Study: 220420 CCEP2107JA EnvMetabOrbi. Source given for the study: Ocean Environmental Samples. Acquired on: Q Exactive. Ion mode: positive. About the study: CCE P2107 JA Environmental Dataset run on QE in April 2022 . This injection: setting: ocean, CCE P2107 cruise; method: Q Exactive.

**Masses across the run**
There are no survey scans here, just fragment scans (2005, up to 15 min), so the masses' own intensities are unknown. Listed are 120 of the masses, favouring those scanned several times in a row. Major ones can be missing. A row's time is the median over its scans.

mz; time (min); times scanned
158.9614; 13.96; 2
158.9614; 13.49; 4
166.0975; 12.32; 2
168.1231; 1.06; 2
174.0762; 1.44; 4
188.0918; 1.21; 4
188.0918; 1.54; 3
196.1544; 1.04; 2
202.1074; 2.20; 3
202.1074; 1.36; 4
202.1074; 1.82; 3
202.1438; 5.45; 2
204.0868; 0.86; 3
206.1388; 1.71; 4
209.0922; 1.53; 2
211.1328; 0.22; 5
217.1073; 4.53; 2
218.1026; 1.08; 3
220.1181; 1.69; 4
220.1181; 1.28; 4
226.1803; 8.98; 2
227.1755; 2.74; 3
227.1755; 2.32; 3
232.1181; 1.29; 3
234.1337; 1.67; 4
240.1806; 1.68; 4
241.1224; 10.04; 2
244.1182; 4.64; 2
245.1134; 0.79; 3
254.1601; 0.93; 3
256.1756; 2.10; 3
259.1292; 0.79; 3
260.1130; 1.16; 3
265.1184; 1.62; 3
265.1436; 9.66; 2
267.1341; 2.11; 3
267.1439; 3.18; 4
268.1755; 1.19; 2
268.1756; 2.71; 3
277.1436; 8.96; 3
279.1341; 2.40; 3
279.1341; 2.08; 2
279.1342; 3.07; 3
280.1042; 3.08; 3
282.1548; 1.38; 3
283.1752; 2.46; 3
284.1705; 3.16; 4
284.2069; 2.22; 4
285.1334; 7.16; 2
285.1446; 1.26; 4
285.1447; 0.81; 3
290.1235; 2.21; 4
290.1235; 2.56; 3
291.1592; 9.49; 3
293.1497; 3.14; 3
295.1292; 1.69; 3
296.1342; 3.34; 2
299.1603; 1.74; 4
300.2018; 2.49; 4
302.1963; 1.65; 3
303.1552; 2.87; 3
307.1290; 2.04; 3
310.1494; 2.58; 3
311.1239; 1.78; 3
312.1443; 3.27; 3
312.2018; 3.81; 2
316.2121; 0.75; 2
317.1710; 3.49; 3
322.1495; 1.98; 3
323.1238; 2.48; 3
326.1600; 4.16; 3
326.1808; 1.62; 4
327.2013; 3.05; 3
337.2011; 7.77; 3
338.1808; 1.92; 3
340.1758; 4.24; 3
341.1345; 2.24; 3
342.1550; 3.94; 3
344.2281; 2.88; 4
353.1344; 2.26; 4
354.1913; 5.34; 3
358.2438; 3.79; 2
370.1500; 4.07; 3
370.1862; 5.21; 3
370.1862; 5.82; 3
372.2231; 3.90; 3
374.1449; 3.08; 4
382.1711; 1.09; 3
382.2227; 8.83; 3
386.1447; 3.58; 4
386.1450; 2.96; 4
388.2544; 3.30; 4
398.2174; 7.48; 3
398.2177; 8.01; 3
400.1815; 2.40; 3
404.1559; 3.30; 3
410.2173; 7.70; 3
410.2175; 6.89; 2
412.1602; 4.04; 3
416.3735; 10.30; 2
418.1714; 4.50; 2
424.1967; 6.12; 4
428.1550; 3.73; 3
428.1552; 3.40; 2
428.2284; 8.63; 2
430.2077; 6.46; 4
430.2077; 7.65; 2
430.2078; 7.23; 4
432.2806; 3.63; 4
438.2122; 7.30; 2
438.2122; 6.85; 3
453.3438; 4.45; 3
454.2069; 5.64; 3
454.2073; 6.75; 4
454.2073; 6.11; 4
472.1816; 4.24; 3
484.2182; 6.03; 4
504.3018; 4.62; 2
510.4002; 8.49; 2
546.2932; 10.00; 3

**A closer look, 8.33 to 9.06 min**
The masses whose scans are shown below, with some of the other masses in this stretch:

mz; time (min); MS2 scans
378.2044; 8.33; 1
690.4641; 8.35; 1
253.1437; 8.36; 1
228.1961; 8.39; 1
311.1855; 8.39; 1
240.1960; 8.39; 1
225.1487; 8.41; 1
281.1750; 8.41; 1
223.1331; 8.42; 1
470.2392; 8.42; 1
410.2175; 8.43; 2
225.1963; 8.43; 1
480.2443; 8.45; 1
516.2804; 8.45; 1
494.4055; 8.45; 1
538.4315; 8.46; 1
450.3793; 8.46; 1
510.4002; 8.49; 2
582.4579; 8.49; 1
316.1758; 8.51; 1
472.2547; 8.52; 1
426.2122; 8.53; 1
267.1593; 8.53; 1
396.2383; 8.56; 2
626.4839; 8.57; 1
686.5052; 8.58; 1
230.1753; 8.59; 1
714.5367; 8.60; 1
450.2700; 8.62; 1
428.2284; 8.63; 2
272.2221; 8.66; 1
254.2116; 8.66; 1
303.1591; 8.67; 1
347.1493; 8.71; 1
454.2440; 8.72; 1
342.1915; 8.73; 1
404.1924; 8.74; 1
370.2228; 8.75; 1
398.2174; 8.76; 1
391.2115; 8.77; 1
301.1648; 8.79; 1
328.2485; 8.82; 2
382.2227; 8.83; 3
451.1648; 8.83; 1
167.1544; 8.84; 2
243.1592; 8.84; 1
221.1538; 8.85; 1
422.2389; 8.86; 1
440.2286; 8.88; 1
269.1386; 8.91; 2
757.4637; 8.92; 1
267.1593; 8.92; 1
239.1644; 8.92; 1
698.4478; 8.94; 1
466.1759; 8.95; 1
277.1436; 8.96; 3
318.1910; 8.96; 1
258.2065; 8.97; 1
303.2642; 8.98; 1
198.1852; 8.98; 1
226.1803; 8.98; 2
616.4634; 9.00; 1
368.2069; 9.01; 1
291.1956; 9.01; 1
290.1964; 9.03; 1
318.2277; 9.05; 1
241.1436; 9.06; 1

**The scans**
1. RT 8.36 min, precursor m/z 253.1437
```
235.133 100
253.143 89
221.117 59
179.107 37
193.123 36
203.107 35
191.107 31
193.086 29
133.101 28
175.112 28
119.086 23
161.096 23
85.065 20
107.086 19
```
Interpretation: Likely formula C14H20O4 ([M+H]+, ion C14H21O4+). Estimated probability 0.75.
Peak assignments:
- 85.065 C5H9O+
- 107.086 C8H11+
- 119.086 C9H11+
- 133.101 C10H13+
- 161.096 C11H13O+ (loss of C3H8O3)
- 175.112 C12H15O+ (loss of C2H6O3)
- 179.107 C11H15O2+ (loss of C3H6O2)
- 191.107 C12H15O2+ (loss of C2H6O2)
- 193.086 C11H13O3+ (loss of C3H8O)
- 193.123 C12H17O2+ (loss of C2H4O2)
- 203.107 C13H15O2+
- 221.117 C13H17O3+ (loss of CH4O)
- 235.133 C14H19O3+ (loss of H2O)
- 253.143 C14H21O4+ precursor

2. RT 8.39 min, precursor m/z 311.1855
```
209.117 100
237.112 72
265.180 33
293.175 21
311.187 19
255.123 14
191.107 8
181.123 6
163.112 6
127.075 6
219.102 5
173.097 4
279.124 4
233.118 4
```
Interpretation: Composition C17H27O5+; not identified further. Estimated probability 0.94.
Peak assignments:
- 127.075 C7H11O2+
- 163.112 C11H15O+
- 181.123 C11H17O2+
- 191.107 C12H15O2+
- 209.117 C12H17O3+
- 237.112 C13H17O4+ (loss of C4H10O)
- 255.123 C13H19O5+ (loss of C4H8)
- 265.180 C16H25O3+ (loss of CH2O2)
- 293.175 C17H25O4+ (loss of H2O)
- 311.187 C17H27O5+ precursor

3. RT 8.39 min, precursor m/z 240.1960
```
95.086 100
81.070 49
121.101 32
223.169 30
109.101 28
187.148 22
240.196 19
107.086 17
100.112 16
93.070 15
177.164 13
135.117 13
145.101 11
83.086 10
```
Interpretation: Composition C14H26NO2+; not identified further. Estimated probability 0.99.
Peak assignments:
- 81.070 C6H9+
- 83.086 C6H11+
- 93.070 C7H9+
- 95.086 C7H11+
- 107.086 C8H11+
- 109.101 C8H13+
- 121.101 C9H13+
- 135.117 C10H15+
- 145.101 C11H13+
- 177.164 C13H21+ (loss of CH5NO2)
- 187.148 C14H19+ (loss of 2 H2O + NH3)
- 223.169 C14H23O2+ (loss of NH3)
- 240.196 C14H26NO2+ precursor

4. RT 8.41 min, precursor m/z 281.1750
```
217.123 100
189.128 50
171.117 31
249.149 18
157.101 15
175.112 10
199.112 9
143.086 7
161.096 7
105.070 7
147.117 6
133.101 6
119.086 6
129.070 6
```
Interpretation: Composition C16H25O4+; not identified further. Estimated probability 1.00.
Peak assignments:
- 105.070 C8H9+
- 119.086 C9H11+
- 129.070 C10H9+
- 133.101 C10H13+
- 143.086 C11H11+
- 147.117 C11H15+
- 161.096 C11H13O+
- 171.117 C13H15+
- 175.112 C12H15O+
- 189.128 C13H17O+ (loss of C3H8O3)
- 199.112 C14H15O+
- 217.123 C14H17O2+
- 249.149 C15H21O3+ (loss of CH4O)

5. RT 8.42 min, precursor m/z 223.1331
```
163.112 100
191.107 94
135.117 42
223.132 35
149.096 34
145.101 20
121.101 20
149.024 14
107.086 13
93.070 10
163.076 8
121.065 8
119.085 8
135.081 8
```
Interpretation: Composition C13H19O3+; not identified further. Estimated probability 1.00.
Peak assignments:
- 93.070 C7H9+
- 107.086 C8H11+
- 119.085 C9H11+
- 121.065 C8H9O+
- 121.101 C9H13+
- 135.081 C9H11O+ (loss of C4H8O2)
- 135.117 C10H15+ (loss of C3H4O3)
- 145.101 C11H13+ (loss of C2H6O3)
- 149.096 C10H13O+ (loss of C3H6O2)
- 163.076 C10H11O2+ (loss of C3H8O)
- 163.112 C11H15O+ (loss of C2H4O2)
- 191.107 C12H15O2+ (loss of CH4O)
- 223.132 C13H19O3+ precursor

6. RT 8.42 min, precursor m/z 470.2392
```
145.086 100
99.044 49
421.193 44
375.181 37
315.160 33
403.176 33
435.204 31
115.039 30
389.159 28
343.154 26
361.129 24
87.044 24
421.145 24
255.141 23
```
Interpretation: Likely formula C23H32O9 ([M+NH4]+, ion C23H36NO9+). Estimated probability 0.96.
Peak assignments:
- 87.044 C4H7O2+
- 99.044 C5H7O2+
- 115.039 C5H7O3+
- 145.086 C7H13O3+
- 343.154 C20H23O5+
- 375.181 C21H27O6+
- 389.159 C21H25O7+
- 403.176 C22H27O7+

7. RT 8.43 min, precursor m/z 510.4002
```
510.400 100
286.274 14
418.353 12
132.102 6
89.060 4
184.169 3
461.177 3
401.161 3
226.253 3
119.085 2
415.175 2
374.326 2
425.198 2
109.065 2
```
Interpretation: Candidate ion formulas, none certain: C26H56NO8+, score 0.38. By mass alone: 132.102 C6H14NO2+, 119.085 C9H11+, 109.065 C7H9O+, 89.060 C4H9O2+. Commonly read as 89.060 (polyethylene glycol unit), though other structures fit.

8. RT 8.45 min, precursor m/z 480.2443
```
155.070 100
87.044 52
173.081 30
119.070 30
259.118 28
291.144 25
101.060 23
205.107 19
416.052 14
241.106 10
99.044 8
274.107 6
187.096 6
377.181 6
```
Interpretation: Likely formula C21H34O11 ([M+NH4]+, ion C21H38NO11+). Estimated probability 0.93.
Peak assignments:
- 87.044 C4H7O2+
- 99.044 C5H7O2+
- 101.060 C5H9O2+
- 119.070 C5H11O3+
- 155.070 C8H11O3+
- 173.081 C8H13O4+
- 187.096 C9H15O4+
- 205.107 C9H17O5+
- 259.118 C12H19O6+
- 291.144 C13H23O7+
- 377.181 C17H29O9+

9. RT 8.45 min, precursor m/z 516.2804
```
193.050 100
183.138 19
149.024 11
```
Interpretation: Candidate ion formulas, none certain: C25H42NO10+, score 0.79. If right, neutral C25H38O10, [M+NH4]+. Under C25H42NO10+: assigned product ions: 193.050 C10H9O4+, 183.138 C11H19O2+, 149.024 C8H5O3+.

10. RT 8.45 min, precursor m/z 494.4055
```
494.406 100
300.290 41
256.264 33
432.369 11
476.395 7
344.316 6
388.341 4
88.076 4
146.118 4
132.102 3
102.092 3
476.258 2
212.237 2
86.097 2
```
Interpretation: Likely formula C26H55NO7 ([M+H]+, ion C26H56NO7+). Estimated probability 0.83.
Chance of each structure for C26H55NO7 [M+H]+:
- 0.09 CCCCCCCCCCCCN(CCOCCO)CCOCCOCCOCCOCCO (in silico)
- 0.05 CCCCCCCCCCCCN(CCOCCOCCO)CCOCCOCCOCCO (in silico)
- 0.03 CCCCCCCCCCCCN(CCO)CCOCCOCCOCCOCCOCCO (in silico)
- 0.83 other
Peak assignments:
- 88.076 C4H10NO+
- 102.092 C5H12NO+
- 132.102 C6H14NO2+
- 146.118 C7H16NO2+
- 212.237 C14H30N+
- 256.264 C16H34NO+
- 300.290 C18H38NO2+
- 344.316 C20H42NO3+
- 432.369 C24H50NO5+ (loss of C2H6O2)
- 476.395 C26H54NO6+ (loss of H2O)
- 494.406 C26H56NO7+ precursor

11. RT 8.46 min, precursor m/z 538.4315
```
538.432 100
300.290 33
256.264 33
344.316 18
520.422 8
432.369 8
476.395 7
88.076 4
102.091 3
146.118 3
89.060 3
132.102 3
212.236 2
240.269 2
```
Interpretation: Tentative composition C28H60NO8+. Estimated probability 0.69.
Chance of each structure for C28H59NO8 [M+H]+:
- 0.20 CCCCCCCCCCCCN(CCOCCOCCOCCO)CCOCCOCCOCCO
- 0.06 CCCCCCCCCCCCN(CCOCCO)CCOCCOCCOCCOCCOCCO (in silico)
- 0.74 other
Peak assignments:
- 88.076 C4H10NO+
- 102.091 C5H12NO+
- 132.102 C6H14NO2+
- 146.118 C7H16NO2+
- 240.269 C16H34N+
- 256.264 C16H34NO+
- 300.290 C18H38NO2+
- 344.316 C20H42NO3+
- 432.369 C24H50NO5+
- 476.395 C26H54NO6+ (loss of C2H6O2)
- 520.422 C28H58NO7+ (loss of H2O)
- 538.432 C28H60NO8+ precursor

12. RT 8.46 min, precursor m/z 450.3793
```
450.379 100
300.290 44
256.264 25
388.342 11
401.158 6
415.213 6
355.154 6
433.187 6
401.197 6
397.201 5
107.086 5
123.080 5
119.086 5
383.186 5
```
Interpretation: Candidate ion formulas, none certain: C24H52NO6+, score 0.90. Under C24H52NO6+: fragments: 388.342 C22H46NO4+, 300.290 C18H38NO2+, 256.264 C16H34NO+, 123.080 C8H11O+, 119.086 C9H11+, 107.086 C8H11+.

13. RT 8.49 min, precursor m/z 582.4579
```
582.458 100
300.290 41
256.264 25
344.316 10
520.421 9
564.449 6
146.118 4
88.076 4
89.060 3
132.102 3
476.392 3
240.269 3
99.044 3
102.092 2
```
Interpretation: Level 4: C30H63NO9 | [M+H]+.
Peak assignments:
- 88.076 C4H10NO+
- 89.060 C4H9O2+
- 99.044 C5H7O2+
- 102.092 C5H12NO+
- 132.102 C6H14NO2+
- 146.118 C7H16NO2+
- 240.269 C16H34N+
- 256.264 C16H34NO+
- 300.290 C18H38NO2+
- 344.316 C20H42NO3+
- 520.421 C28H58NO7+ (loss of C2H6O2)
- 564.449 C30H62NO8+ (loss of H2O)
- 582.458 C30H64NO9+ precursor

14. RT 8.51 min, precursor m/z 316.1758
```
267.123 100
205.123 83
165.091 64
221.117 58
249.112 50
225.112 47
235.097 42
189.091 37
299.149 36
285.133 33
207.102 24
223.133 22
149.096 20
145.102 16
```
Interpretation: Likely formula C15H22O6 ([M+NH4]+, ion C15H26NO6+). Estimated probability 0.99.
Peak assignments:
- 145.102 C11H13+
- 149.096 C10H13O+
- 165.091 C10H13O2+
- 189.091 C12H13O2+
- 205.123 C13H17O2+
- 207.102 C12H15O3+
- 221.117 C13H17O3+
- 223.133 C13H19O3+ (loss of C2H7NO3)
- 225.112 C12H17O4+ (loss of C3H9NO2)
- 235.097 C13H15O4+
- 249.112 C14H17O4+
- 267.123 C14H19O5+
- 285.133 C14H21O6+ (loss of CH5N)
- 299.149 C15H23O6+ (loss of NH3)

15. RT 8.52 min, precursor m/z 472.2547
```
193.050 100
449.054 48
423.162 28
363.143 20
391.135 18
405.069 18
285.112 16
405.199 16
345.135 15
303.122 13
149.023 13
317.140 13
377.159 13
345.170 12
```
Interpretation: Unknown.

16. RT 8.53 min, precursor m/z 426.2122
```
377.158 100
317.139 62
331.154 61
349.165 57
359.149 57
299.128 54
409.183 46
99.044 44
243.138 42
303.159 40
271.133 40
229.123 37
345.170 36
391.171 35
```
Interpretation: Likely formula C21H28O8 ([M+NH4]+, ion C21H32NO8+). Estimated probability 0.97.
Peak assignments:
- 99.044 C5H7O2+
- 229.123 C15H17O2+
- 243.138 C16H19O2+
- 299.128 C18H19O4+
- 303.159 C18H23O4+
- 317.139 C18H21O5+
- 331.154 C19H23O5+
- 345.170 C20H25O5+
- 349.165 C19H25O6+ (loss of C2H7NO2)
- 359.149 C20H23O6+

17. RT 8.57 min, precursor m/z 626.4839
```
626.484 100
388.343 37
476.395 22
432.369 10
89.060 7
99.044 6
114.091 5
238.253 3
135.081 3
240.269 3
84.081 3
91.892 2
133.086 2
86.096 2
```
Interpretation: Tentative composition C32H68NO10+. This spectrum alone may not be enough to confirm it. Estimated probability 0.55.
Peak assignments:
- 89.060 C4H9O2+
- 99.044 C5H7O2+
- 133.086 C6H13O3+
- 135.081 C9H11O+
- 238.253 C16H32N+
- 240.269 C16H34N+
- 388.343 C22H46NO4+
- 432.369 C24H50NO5+
- 476.395 C26H54NO6+
- 626.484 C32H68NO10+ precursor

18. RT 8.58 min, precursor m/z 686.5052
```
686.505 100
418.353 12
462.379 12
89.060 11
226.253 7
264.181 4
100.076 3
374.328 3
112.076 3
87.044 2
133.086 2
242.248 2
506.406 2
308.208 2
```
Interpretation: Candidate ion formulas, none certain: C34H72NO12+, score 0.71. Under C34H72NO12+: assigned product ions: 506.406 C27H56NO7+, 462.379 C25H52NO6+, 418.353 C23H48NO5+, 308.208 C14H30NO6+, 264.181 C12H26NO5+, 242.248 C15H32NO+, 226.253 C15H32N+, 133.086 C6H13O3+, 112.076 C6H10NO+, 100.076 C5H10NO+, 89.060 C4H9O2+, 87.044 C4H7O2+.

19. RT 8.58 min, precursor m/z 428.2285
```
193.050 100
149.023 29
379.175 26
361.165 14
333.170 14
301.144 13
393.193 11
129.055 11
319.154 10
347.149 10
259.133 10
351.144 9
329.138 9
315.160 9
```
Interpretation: Tentative composition C21H34NO8+. Estimated probability 0.54.
Peak assignments:
- 129.055 C6H9O3+
- 149.023 C8H5O3+
- 193.050 C10H9O4+
- 301.144 C18H21O4+
- 315.160 C19H23O4+
- 319.154 C18H23O5+
- 329.138 C19H21O5+
- 333.170 C19H25O5+
- 347.149 C19H23O6+
- 351.144 C18H23O7+
- 361.165 C20H25O6+
- 379.175 C20H27O7+

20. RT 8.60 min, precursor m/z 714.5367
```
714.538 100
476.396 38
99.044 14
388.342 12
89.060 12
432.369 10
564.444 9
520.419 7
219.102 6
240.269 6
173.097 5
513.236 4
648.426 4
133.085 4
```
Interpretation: By mass alone: 99.044 C5H7O2+, 89.060 C4H9O2+. Commonly read as 89.060 (polyethylene glycol unit), though other structures fit.

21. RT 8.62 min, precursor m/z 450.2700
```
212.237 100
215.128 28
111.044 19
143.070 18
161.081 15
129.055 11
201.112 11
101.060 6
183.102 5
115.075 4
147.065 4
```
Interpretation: Candidate ion formulas, none certain: C21H40NO9+, score 0.88. If right, neutral C21H36O9, [M+NH4]+. Under C21H40NO9+: assigned product ions: 215.128 C11H19O4+, 212.237 C14H30N+, 201.112 C10H17O4+, 183.102 C10H15O3+, 161.081 C7H13O4+, 147.065 C6H11O4+, 143.070 C7H11O3+, 129.055 C6H9O3+, 115.075 C6H11O2+, 111.044 C6H7O2+, 101.060 C5H9O2+.

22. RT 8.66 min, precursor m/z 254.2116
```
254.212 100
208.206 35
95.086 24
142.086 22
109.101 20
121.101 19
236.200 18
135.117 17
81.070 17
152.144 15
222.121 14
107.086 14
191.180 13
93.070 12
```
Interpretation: Composition C15H28NO2+; not identified further. Estimated probability 1.00.
Peak assignments:
- 81.070 C6H9+
- 93.070 C7H9+
- 95.086 C7H11+
- 107.086 C8H11+
- 109.101 C8H13+
- 121.101 C9H13+
- 135.117 C10H15+
- 152.144 C10H18N+
- 191.180 C14H23+ (loss of CH5NO2)
- 208.206 C14H26N+ (loss of CH2O2)
- 236.200 C15H26NO+ (loss of H2O)
- 254.212 C15H28NO2+ precursor

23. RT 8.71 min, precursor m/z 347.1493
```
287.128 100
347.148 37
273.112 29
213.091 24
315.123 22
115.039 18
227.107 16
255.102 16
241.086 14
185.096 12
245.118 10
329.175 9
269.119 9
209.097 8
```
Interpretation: Tentative composition C19H23O6+. Estimated probability 0.75.
Peak assignments:
- 115.039 C5H7O3+
- 185.096 C13H13O+
- 209.097 C15H13O+
- 213.091 C14H13O2+
- 227.107 C15H15O2+
- 241.086 C15H13O3+
- 245.118 C15H17O3+
- 255.102 C16H15O3+ (loss of C3H8O3)
- 269.119 C17H17O3+ (loss of C2H6O3)
- 273.112 C16H17O4+ (loss of C3H6O2)
- 287.128 C17H19O4+ (loss of C2H4O2)
- 315.123 C18H19O5+ (loss of CH4O)
- 347.148 C19H23O6+ precursor

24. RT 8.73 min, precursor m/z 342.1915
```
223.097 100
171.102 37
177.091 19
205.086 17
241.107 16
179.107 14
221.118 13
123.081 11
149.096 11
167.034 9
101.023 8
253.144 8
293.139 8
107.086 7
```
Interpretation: Composition C17H28NO6+; not identified further. Estimated probability 1.00.
Peak assignments:
- 101.023 C4H5O3+
- 107.086 C8H11+
- 123.081 C8H11O+
- 149.096 C10H13O+
- 167.034 C8H7O4+
- 171.102 C9H15O3+
- 177.091 C11H13O2+
- 179.107 C11H15O2+
- 221.118 C13H17O3+
- 223.097 C12H15O4+
- 241.107 C12H17O5+
- 253.144 C14H21O4+ (loss of C3H7NO2)
- 293.139 C16H21O5+

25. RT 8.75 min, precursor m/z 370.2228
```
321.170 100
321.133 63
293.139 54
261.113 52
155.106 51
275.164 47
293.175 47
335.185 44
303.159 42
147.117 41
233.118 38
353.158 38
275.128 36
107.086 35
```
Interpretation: Likely formula C19H28O6 ([M+NH4]+, ion C19H32NO6+). Estimated probability 0.97.
Peak assignments:
- 107.086 C8H11+
- 147.117 C11H15+
- 155.106 C9H15O2+
- 275.128 C16H19O4+
- 275.164 C17H23O3+
- 293.139 C16H21O5+
- 293.175 C17H25O4+ (loss of C2H7NO2)
- 303.159 C18H23O4+
- 321.170 C18H25O5+
- 335.185 C19H27O5+ (loss of H2O + NH3)

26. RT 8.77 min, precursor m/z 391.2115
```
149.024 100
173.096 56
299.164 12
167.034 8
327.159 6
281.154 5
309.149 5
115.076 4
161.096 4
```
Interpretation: Likely formula C22H30O6 ([M+H]+, ion C22H31O6+). Estimated probability 0.95.
Peak assignments:
- 149.024 C8H5O3+
- 167.034 C8H7O4+
- 173.096 C12H13O+
- 281.154 C19H21O2+
- 299.164 C19H23O3+ (loss of C3H8O3)
- 309.149 C20H21O3+
- 327.159 C20H23O4+

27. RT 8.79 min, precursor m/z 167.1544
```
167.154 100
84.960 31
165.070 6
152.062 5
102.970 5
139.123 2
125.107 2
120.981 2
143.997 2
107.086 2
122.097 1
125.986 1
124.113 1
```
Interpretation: Tentative composition C10H19N2+. This spectrum alone may not be enough to confirm it.

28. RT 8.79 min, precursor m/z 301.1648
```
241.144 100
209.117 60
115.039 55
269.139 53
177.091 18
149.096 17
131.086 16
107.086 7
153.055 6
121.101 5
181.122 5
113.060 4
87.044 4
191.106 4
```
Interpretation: Likely formula C15H24O6 ([M+H]+, ion C15H25O6+). Estimated probability 0.98.
Peak assignments:
- 87.044 C4H7O2+
- 107.086 C8H11+
- 113.060 C6H9O2+
- 115.039 C5H7O3+
- 121.101 C9H13+
- 131.086 C10H11+
- 149.096 C10H13O+
- 153.055 C8H9O3+
- 181.122 C11H17O2+
- 209.117 C12H17O3+ (loss of C3H8O3)
- 241.144 C13H21O4+ (loss of C2H4O2)
- 269.139 C14H21O5+ (loss of CH4O)

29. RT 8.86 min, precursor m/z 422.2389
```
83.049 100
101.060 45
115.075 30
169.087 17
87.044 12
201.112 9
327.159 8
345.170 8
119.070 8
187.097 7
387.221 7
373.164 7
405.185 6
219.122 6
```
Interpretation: Likely formula C19H32O9 ([M+NH4]+, ion C19H36NO9+). Estimated probability 0.88.
Peak assignments:
- 83.049 C5H7O+
- 87.044 C4H7O2+
- 101.060 C5H9O2+
- 115.075 C6H11O2+
- 119.070 C5H11O3+
- 169.087 C9H13O3+
- 187.097 C9H15O4+
- 201.112 C10H17O4+
- 219.122 C10H19O5+

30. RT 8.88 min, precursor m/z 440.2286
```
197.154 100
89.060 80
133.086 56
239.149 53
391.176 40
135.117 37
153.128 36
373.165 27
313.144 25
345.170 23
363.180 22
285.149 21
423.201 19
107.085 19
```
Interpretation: Likely formula C22H30O8 ([M+NH4]+, ion C22H34NO8+). Estimated probability 0.76.
Peak assignments:
- 89.060 C4H9O2+
- 107.085 C8H11+
- 133.086 C6H13O3+
- 135.117 C10H15+
- 153.128 C10H17O+
- 197.154 C12H21O2+
- 239.149 C10H23O6+
- 313.144 C19H21O4+
- 345.170 C20H25O5+
- 363.180 C20H27O6+ (loss of C2H7NO2)
- 373.165 C21H25O6+
- 391.176 C21H27O7+
- 423.201 C22H31O8+ (loss of NH3)

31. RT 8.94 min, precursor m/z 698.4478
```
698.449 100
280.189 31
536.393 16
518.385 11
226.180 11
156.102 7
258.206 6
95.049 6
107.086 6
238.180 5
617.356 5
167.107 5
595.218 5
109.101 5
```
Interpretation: Neutral losses: C6H12O6 to 518.385. By mass alone: 167.107 C10H15O2+, 156.102 C8H14NO2+, 109.101 C8H13+, 107.086 C8H11+, 95.049 C6H7O+.

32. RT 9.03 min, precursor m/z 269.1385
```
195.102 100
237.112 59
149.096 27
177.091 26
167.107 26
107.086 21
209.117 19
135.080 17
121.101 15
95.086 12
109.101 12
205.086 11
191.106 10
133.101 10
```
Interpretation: Likely formula C14H20O5 ([M+H]+, ion C14H21O5+). Estimated probability 0.94.
Peak assignments:
- 95.086 C7H11+
- 107.086 C8H11+
- 109.101 C8H13+
- 121.101 C9H13+
- 133.101 C10H13+
- 135.080 C9H11O+
- 149.096 C10H13O+
- 167.107 C10H15O2+
- 177.091 C11H13O2+ (loss of C3H8O3)
- 191.106 C12H15O2+ (loss of C2H6O3)
- 195.102 C11H15O3+ (loss of C3H6O2)
- 205.086 C12H13O3+
- 209.117 C12H17O3+ (loss of C2H4O2)
- 237.112 C13H17O4+ (loss of CH4O)

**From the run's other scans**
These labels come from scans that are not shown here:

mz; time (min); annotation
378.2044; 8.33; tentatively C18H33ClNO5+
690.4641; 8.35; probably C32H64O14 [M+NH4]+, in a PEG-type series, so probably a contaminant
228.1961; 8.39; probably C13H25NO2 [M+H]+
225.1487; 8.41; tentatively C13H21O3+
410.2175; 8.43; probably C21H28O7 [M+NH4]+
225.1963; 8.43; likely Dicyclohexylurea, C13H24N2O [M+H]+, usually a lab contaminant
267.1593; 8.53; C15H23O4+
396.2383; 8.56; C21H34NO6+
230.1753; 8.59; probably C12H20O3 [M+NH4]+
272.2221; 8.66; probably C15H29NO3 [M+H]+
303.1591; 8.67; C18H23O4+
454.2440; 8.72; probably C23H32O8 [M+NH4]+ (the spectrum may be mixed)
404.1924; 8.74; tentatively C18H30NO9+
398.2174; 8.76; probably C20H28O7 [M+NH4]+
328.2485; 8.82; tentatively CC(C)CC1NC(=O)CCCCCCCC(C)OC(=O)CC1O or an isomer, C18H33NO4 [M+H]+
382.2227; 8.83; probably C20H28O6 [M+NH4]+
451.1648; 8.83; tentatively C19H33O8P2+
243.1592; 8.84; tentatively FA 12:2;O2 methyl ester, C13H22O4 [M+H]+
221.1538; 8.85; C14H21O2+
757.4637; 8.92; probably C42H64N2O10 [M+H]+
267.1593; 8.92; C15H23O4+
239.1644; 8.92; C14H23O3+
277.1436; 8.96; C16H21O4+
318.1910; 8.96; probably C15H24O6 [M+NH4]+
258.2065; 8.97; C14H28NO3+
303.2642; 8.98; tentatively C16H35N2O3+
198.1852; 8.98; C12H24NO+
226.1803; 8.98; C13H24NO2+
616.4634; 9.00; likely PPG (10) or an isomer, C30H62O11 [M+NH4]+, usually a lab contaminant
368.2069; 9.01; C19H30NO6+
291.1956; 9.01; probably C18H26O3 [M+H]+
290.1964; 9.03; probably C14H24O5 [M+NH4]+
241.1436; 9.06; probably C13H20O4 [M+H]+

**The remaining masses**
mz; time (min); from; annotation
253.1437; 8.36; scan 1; probably C14H20O4 [M+H]+
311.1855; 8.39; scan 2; C17H27O5+
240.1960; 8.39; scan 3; C14H26NO2+
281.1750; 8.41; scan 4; C16H25O4+
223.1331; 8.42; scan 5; C13H19O3+
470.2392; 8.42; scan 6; probably C23H32O9 [M+NH4]+
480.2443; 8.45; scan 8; probably C21H34O11 [M+NH4]+
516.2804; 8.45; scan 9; no label
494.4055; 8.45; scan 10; probably C26H55NO7 [M+H]+, in a PEG-type series, so probably a contaminant
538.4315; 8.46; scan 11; tentatively C28H60NO8+, in a PEG-type series, so probably a contaminant
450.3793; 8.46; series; probably a PEG-type polymer or detergent, in a series 44.026 Da apart in neutral mass
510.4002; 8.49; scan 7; no label
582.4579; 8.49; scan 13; probably C30H63NO9 [M+H]+, in a PEG-type series, so probably a contaminant
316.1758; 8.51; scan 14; probably C15H22O6 [M+NH4]+
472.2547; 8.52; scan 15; no label
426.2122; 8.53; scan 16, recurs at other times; probably C21H28O8 [M+NH4]+ (perhaps background, or a peak's tail)
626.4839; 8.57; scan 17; tentatively C32H68NO10+, in a PEG-type series, so probably a contaminant
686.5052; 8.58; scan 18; no label
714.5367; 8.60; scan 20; no label
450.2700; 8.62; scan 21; no label
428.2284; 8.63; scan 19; tentatively C21H34NO8+
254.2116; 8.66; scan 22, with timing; probably [M+H-H2O]+ of the molecule that gives 272.2221 (C15H29NO3)
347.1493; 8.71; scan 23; tentatively C19H23O6+
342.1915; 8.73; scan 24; C17H28NO6+
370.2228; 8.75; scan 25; probably C19H28O6 [M+NH4]+
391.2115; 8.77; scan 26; probably C22H30O6 [M+H]+
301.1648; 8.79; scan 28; probably C15H24O6 [M+H]+
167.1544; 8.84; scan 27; tentatively C10H19N2+
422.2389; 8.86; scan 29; probably C19H32O9 [M+NH4]+
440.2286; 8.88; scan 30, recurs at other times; probably C22H30O8 [M+NH4]+ (perhaps background, or a peak's tail)
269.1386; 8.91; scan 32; probably C14H20O5 [M+H]+
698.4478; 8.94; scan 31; no label
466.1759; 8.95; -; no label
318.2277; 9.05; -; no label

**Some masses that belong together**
- At 8.66 min, 2 masses probably come from one molecule, C15H29NO3: 272.2221 [M+H]+ and 254.2116 [M+H-H2O]+.